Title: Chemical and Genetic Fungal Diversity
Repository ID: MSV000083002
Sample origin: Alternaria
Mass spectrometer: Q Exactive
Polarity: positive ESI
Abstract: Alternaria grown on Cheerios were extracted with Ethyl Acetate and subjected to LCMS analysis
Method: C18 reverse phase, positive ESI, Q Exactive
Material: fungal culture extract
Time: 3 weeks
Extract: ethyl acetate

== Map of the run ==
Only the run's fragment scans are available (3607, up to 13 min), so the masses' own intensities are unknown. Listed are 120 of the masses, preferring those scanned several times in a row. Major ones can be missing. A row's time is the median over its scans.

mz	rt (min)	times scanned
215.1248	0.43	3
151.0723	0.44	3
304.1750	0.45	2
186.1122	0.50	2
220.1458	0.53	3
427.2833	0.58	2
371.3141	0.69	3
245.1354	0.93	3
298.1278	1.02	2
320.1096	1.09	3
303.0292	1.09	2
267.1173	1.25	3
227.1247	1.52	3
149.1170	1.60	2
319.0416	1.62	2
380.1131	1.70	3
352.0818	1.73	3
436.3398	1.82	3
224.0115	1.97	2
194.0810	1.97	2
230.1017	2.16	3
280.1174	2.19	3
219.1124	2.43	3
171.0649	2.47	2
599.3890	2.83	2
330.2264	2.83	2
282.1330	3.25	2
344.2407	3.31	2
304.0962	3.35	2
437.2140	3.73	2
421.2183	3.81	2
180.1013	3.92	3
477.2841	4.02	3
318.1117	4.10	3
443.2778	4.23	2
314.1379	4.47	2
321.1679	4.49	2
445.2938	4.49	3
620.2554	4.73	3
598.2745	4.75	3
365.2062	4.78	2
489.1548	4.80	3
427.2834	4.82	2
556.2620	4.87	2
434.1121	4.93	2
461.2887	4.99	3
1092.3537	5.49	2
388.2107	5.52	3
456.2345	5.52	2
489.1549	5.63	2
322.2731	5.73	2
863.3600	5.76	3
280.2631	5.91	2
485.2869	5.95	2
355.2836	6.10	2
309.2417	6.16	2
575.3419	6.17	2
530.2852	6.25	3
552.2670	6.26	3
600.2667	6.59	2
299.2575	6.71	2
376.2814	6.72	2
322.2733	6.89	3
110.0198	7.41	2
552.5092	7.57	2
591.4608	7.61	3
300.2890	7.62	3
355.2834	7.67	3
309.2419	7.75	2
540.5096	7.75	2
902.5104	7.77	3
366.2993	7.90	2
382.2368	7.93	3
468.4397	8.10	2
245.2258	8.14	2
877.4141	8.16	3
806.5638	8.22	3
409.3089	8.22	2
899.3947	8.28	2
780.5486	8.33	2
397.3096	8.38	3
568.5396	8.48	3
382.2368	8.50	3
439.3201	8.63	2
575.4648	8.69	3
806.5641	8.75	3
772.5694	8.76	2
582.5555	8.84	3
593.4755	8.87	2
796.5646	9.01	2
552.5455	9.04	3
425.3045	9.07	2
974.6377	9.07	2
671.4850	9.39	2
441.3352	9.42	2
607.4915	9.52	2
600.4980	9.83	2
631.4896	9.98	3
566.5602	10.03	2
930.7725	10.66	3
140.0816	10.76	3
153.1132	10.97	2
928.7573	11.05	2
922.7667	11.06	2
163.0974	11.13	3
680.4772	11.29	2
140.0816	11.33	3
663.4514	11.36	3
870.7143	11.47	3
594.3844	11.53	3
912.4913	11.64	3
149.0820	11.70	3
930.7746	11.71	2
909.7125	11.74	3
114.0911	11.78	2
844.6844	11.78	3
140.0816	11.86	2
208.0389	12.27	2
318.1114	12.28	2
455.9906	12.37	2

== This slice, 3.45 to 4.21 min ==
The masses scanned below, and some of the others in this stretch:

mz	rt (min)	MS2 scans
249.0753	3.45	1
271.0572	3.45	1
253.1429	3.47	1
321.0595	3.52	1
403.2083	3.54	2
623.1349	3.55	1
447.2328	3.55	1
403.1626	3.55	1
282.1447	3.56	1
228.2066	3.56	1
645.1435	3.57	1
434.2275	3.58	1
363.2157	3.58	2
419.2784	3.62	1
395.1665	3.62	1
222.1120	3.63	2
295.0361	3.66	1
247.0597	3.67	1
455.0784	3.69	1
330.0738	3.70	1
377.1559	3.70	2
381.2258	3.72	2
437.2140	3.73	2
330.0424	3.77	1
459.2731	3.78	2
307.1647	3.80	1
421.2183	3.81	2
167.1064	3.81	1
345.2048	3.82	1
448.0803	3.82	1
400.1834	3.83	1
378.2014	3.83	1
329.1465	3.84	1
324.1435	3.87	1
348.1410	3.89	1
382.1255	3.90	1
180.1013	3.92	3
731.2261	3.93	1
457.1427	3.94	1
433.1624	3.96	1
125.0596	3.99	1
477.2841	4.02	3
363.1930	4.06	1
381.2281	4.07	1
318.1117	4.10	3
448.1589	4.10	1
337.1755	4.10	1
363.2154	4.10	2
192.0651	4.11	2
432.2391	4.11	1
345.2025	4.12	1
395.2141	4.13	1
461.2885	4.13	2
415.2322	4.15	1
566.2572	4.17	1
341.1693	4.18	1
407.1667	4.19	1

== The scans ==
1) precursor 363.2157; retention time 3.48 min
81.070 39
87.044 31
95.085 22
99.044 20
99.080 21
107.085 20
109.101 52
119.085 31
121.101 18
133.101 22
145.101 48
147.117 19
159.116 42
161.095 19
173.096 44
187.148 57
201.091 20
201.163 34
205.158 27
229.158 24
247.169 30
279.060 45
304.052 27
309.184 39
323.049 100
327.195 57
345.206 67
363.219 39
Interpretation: Losses from the precursor: H2O to 345.206, 2 H2O to 327.195, 3 H2O to 309.184, C6H10O5 to 201.163. Low-mass fragments fit 159.116 C12H15+, 145.101 C11H13+, 119.085 C9H11+, 109.101 C8H13+, 81.070 C6H9+.

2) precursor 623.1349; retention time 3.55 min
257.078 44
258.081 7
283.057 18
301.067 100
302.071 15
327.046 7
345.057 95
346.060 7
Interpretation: Best ion formula, uncertain: C29H28NaO14+. This ion alone may not settle the call. Confidence 0.75.

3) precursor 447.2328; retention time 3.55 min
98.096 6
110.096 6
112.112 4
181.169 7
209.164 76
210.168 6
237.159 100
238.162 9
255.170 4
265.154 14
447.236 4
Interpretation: Low-mass fragments fit 110.096 C7H12N+, 98.096 C6H12N+. Formula candidates: C20H35N2O9+ 0.75.

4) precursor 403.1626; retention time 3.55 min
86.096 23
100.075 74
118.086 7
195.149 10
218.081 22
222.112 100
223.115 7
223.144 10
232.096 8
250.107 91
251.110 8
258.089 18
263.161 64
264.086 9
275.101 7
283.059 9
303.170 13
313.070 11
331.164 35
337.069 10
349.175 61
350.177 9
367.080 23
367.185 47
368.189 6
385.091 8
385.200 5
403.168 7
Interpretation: Losses from the precursor: HCl to 367.185. Low-mass fragments fit 118.086 C5H12NO2+, 100.075 C5H10NO+, 86.096 C5H12N+.

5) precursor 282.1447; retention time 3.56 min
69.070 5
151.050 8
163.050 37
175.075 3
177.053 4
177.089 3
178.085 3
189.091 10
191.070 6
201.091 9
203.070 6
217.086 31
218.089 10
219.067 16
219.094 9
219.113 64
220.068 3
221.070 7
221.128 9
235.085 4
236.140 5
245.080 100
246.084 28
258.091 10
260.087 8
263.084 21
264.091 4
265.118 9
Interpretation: Best ion formula, uncertain: C13H20N3O4+. This scan alone may not settle the call. Some main peaks are unassigned, so the spectrum may be mixed.

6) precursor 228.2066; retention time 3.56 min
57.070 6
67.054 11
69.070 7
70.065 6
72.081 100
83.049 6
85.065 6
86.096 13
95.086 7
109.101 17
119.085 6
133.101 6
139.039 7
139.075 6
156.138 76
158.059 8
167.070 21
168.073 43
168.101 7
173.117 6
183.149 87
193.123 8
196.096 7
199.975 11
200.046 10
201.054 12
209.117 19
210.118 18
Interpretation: Losses from the precursor: C2H7N to 183.149. Ion formula C12H26N3O+; adduct and structure open. This scan alone may not settle the call. Confidence 0.94.

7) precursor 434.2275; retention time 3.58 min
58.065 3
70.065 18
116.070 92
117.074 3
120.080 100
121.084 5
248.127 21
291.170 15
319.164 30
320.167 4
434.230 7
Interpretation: Peaks explained: 120.080 C8H10N+, 116.070 C5H10NO2+. Best ion formula, uncertain: C22H32N3O6+. Confidence 0.51.

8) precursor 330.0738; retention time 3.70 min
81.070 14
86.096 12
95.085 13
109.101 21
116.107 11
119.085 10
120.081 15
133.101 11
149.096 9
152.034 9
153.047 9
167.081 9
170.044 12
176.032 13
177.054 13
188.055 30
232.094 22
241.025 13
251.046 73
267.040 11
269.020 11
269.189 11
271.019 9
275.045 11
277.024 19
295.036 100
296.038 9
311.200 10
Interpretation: Best ion formula, uncertain: C14H17ClNO6+. This scan alone may not settle the call. Confidence 0.79.

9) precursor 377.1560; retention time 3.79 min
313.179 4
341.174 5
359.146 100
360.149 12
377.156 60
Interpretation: Losses from the precursor: H2O to 359.146. Likely formula C18H26O7 ([M+Na]+, ion C18H26NaO7+). This scan alone may not settle the call. Confidence 0.90.

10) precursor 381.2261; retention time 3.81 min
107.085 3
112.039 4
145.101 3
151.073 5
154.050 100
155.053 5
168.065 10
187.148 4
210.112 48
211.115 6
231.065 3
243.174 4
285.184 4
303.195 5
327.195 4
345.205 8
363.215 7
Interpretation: Ion formula C21H33O6+; adduct and structure open. This scan alone may not settle the call. Some main peaks are unassigned, so the spectrum may be mixed.

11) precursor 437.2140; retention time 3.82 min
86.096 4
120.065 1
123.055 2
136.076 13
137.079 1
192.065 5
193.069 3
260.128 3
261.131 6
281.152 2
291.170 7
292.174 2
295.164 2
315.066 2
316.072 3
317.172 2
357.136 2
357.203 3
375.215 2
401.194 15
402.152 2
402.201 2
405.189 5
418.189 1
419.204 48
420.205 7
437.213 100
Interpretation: Losses from the precursor: H2O to 419.204, CH4O to 405.189, 2 H2O to 401.194. Fragment formulas: 419.204 C21H32NaO7+, 357.203 C20H30NaO4+, 261.131 C10H22NaO6+. Likely formula C21H34O8 ([M+Na]+, ion C21H34NaO8+). Confidence 0.89.

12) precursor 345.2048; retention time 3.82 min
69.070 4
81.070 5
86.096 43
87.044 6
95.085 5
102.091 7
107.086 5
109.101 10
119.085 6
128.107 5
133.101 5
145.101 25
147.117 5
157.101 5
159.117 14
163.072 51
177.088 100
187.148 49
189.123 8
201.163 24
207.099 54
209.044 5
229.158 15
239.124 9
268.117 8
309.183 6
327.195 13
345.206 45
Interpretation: Losses from the precursor: H2O to 327.195. Low-mass fragments fit 159.117 C12H15+, 145.101 C11H13+, 109.101 C8H13+, 102.091 C5H12NO+, 86.096 C5H12N+.

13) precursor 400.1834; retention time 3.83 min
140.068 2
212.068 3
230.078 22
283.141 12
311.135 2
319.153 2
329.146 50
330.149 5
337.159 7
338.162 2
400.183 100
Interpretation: Formula candidates: C19H27N3NaO5+ 0.09.

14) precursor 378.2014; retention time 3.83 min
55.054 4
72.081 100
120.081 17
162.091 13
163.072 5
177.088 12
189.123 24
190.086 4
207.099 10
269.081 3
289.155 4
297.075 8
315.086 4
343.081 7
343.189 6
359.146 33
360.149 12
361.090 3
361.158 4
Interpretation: Assigned ions: 190.086 C11H12NO2+, 189.123 C8H17N2O3+, 162.091 C10H12NO+, 120.081 C8H10N+, 72.081 C4H10N+, 55.054 C4H7+. Best ion formula, uncertain: C19H28N3O5+. Confidence 0.59.

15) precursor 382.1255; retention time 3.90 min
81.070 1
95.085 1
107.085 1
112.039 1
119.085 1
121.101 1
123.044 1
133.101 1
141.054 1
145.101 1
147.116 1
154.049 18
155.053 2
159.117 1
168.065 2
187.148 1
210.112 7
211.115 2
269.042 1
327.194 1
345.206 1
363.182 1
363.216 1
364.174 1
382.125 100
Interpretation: Likely formula C16H25NO7 ([M+K]+, ion C16H25KNO7+). This ion alone may not settle the call. Confidence 0.72.

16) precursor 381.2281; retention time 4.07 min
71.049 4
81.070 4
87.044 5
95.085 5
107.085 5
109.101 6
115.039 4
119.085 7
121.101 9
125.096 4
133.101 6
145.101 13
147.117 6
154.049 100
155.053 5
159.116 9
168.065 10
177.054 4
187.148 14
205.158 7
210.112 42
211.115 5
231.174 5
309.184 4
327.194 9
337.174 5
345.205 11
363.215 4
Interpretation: Fragments: 345.205 C21H29O4+, 187.148 C14H19+, 159.116 C12H15+, 145.101 C11H13+. Likely formula C21H32O6 ([M+H]+, ion C21H33O6+). Some main peaks are unassigned, so the spectrum may be mixed.

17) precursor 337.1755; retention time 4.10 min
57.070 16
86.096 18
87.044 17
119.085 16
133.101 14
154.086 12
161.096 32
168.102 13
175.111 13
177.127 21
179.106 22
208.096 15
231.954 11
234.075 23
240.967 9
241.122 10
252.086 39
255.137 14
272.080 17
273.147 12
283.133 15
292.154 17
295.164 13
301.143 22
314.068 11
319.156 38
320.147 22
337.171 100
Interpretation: Reads as calcium adduct ion (CaC14H30N2O3Na+). Confidence 0.56.

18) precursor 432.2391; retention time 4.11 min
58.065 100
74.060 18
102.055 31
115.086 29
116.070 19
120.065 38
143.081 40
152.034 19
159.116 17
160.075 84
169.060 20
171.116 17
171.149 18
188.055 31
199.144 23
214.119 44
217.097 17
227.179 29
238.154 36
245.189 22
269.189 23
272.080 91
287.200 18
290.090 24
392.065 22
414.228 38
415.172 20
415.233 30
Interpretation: Losses from the precursor: H2O to 414.228. Low-mass fragments fit 143.081 C6H11N2O2+, 120.065 C4H10NO3+, 115.086 C5H11N2O+, 102.055 C4H8NO2+, 58.065 C3H8N+.

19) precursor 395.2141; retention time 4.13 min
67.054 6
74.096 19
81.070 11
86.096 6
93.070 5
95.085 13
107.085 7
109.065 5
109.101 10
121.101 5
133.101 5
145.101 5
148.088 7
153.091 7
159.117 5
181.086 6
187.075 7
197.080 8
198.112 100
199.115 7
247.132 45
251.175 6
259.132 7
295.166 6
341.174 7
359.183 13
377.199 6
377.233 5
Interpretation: The ion at 198.112 would be the monomer if this is a proton-bound dimer. Low-mass fragments fit 109.101 C8H13+, 107.085 C8H11+, 95.085 C7H11+, 81.070 C6H9+, 74.096 C4H12N+.

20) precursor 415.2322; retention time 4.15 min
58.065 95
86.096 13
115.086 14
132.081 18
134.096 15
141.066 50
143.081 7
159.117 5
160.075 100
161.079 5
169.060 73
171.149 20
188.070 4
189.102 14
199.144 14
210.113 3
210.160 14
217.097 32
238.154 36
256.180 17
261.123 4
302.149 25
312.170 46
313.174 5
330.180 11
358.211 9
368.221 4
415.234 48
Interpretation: Fragments: 169.060 C7H9N2O3+, 160.075 C10H10NO+, 141.066 C6H9N2O2+, 58.065 C3H8N+. Tentatively Tentoxin, CC(C)CC1NC(=O)C(C)N(C)C(=O)CNC(=O)C(=Cc2ccccc2)N(C)C1=O or a related isomer (C22H30N4O4, [M+H]+). Confidence 0.67.

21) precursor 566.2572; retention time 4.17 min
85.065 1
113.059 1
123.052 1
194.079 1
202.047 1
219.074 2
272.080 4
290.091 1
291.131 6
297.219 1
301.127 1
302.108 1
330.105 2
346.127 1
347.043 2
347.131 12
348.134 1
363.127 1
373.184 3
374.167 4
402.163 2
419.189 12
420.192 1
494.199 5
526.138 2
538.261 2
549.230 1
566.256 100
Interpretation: Best ion formula, uncertain: C27H37N5NaO7+. Confidence 0.51.

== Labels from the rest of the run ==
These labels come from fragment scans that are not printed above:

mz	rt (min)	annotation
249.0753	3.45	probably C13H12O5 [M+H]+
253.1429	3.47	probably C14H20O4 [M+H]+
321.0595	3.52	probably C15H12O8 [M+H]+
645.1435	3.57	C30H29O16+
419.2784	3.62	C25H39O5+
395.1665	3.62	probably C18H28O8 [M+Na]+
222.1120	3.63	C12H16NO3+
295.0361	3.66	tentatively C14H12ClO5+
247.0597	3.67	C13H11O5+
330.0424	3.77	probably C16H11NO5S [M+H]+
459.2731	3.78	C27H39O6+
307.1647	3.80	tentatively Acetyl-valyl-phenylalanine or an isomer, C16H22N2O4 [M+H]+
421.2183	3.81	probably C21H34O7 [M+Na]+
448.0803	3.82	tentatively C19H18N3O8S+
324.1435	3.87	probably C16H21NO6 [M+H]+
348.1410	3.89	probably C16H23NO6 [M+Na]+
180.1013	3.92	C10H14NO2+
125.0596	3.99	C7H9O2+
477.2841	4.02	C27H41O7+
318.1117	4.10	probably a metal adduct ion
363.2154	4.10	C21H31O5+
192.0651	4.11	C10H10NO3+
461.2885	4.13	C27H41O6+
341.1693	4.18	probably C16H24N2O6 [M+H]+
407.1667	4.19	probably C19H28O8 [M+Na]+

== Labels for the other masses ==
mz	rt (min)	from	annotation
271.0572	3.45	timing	probably [M+Na]+ of the molecule that gives 249.0753 (C13H12O5)
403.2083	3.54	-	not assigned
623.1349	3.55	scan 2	tentatively C29H28NaO14+
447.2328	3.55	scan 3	not assigned
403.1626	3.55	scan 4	not assigned
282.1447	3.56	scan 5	tentatively C13H20N3O4+ (the spectrum may be mixed)
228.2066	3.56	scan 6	probably C12H26N3O+
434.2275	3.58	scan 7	tentatively C22H32N3O6+
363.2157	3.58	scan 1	not assigned
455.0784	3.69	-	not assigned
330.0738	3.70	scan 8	tentatively C14H17ClNO6+
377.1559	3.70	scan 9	probably C18H26O7 [M+Na]+
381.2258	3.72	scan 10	probably C21H33O6+ (the spectrum may be mixed)
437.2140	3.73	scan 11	probably C21H34O8 [M+Na]+
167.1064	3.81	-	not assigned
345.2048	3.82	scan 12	not assigned
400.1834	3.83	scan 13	not assigned
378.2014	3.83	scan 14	tentatively C19H28N3O5+
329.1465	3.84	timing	probably [M+Na]+ of the molecule that gives 307.1647 (tentatively Acetyl-valyl-phenylalanine or an isomer)
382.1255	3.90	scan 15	probably C16H25NO7 [M+K]+
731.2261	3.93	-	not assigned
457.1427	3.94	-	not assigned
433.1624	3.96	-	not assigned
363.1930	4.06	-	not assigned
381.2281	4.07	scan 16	probably C21H32O6 [M+H]+ (the spectrum may be mixed)
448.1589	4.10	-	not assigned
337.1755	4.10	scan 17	probably a calcium adduct ion
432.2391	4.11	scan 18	not assigned
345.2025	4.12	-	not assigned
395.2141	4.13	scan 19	not assigned
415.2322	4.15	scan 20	tentatively Tentoxin or an isomer, C22H30N4O4 [M+H]+
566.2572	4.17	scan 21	tentatively C27H37N5NaO7+

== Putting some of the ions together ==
- At 3.45 min, 2 masses probably come from one molecule, C13H12O5: 249.0753 [M+H]+ and 271.0572 [M+Na]+.
- At 3.80 min, 2 masses probably come from one molecule, tentatively Acetyl-valyl-phenylalanine or an isomer (C16H22N2O4): 307.1647 [M+H]+ and 329.1465 [M+Na]+.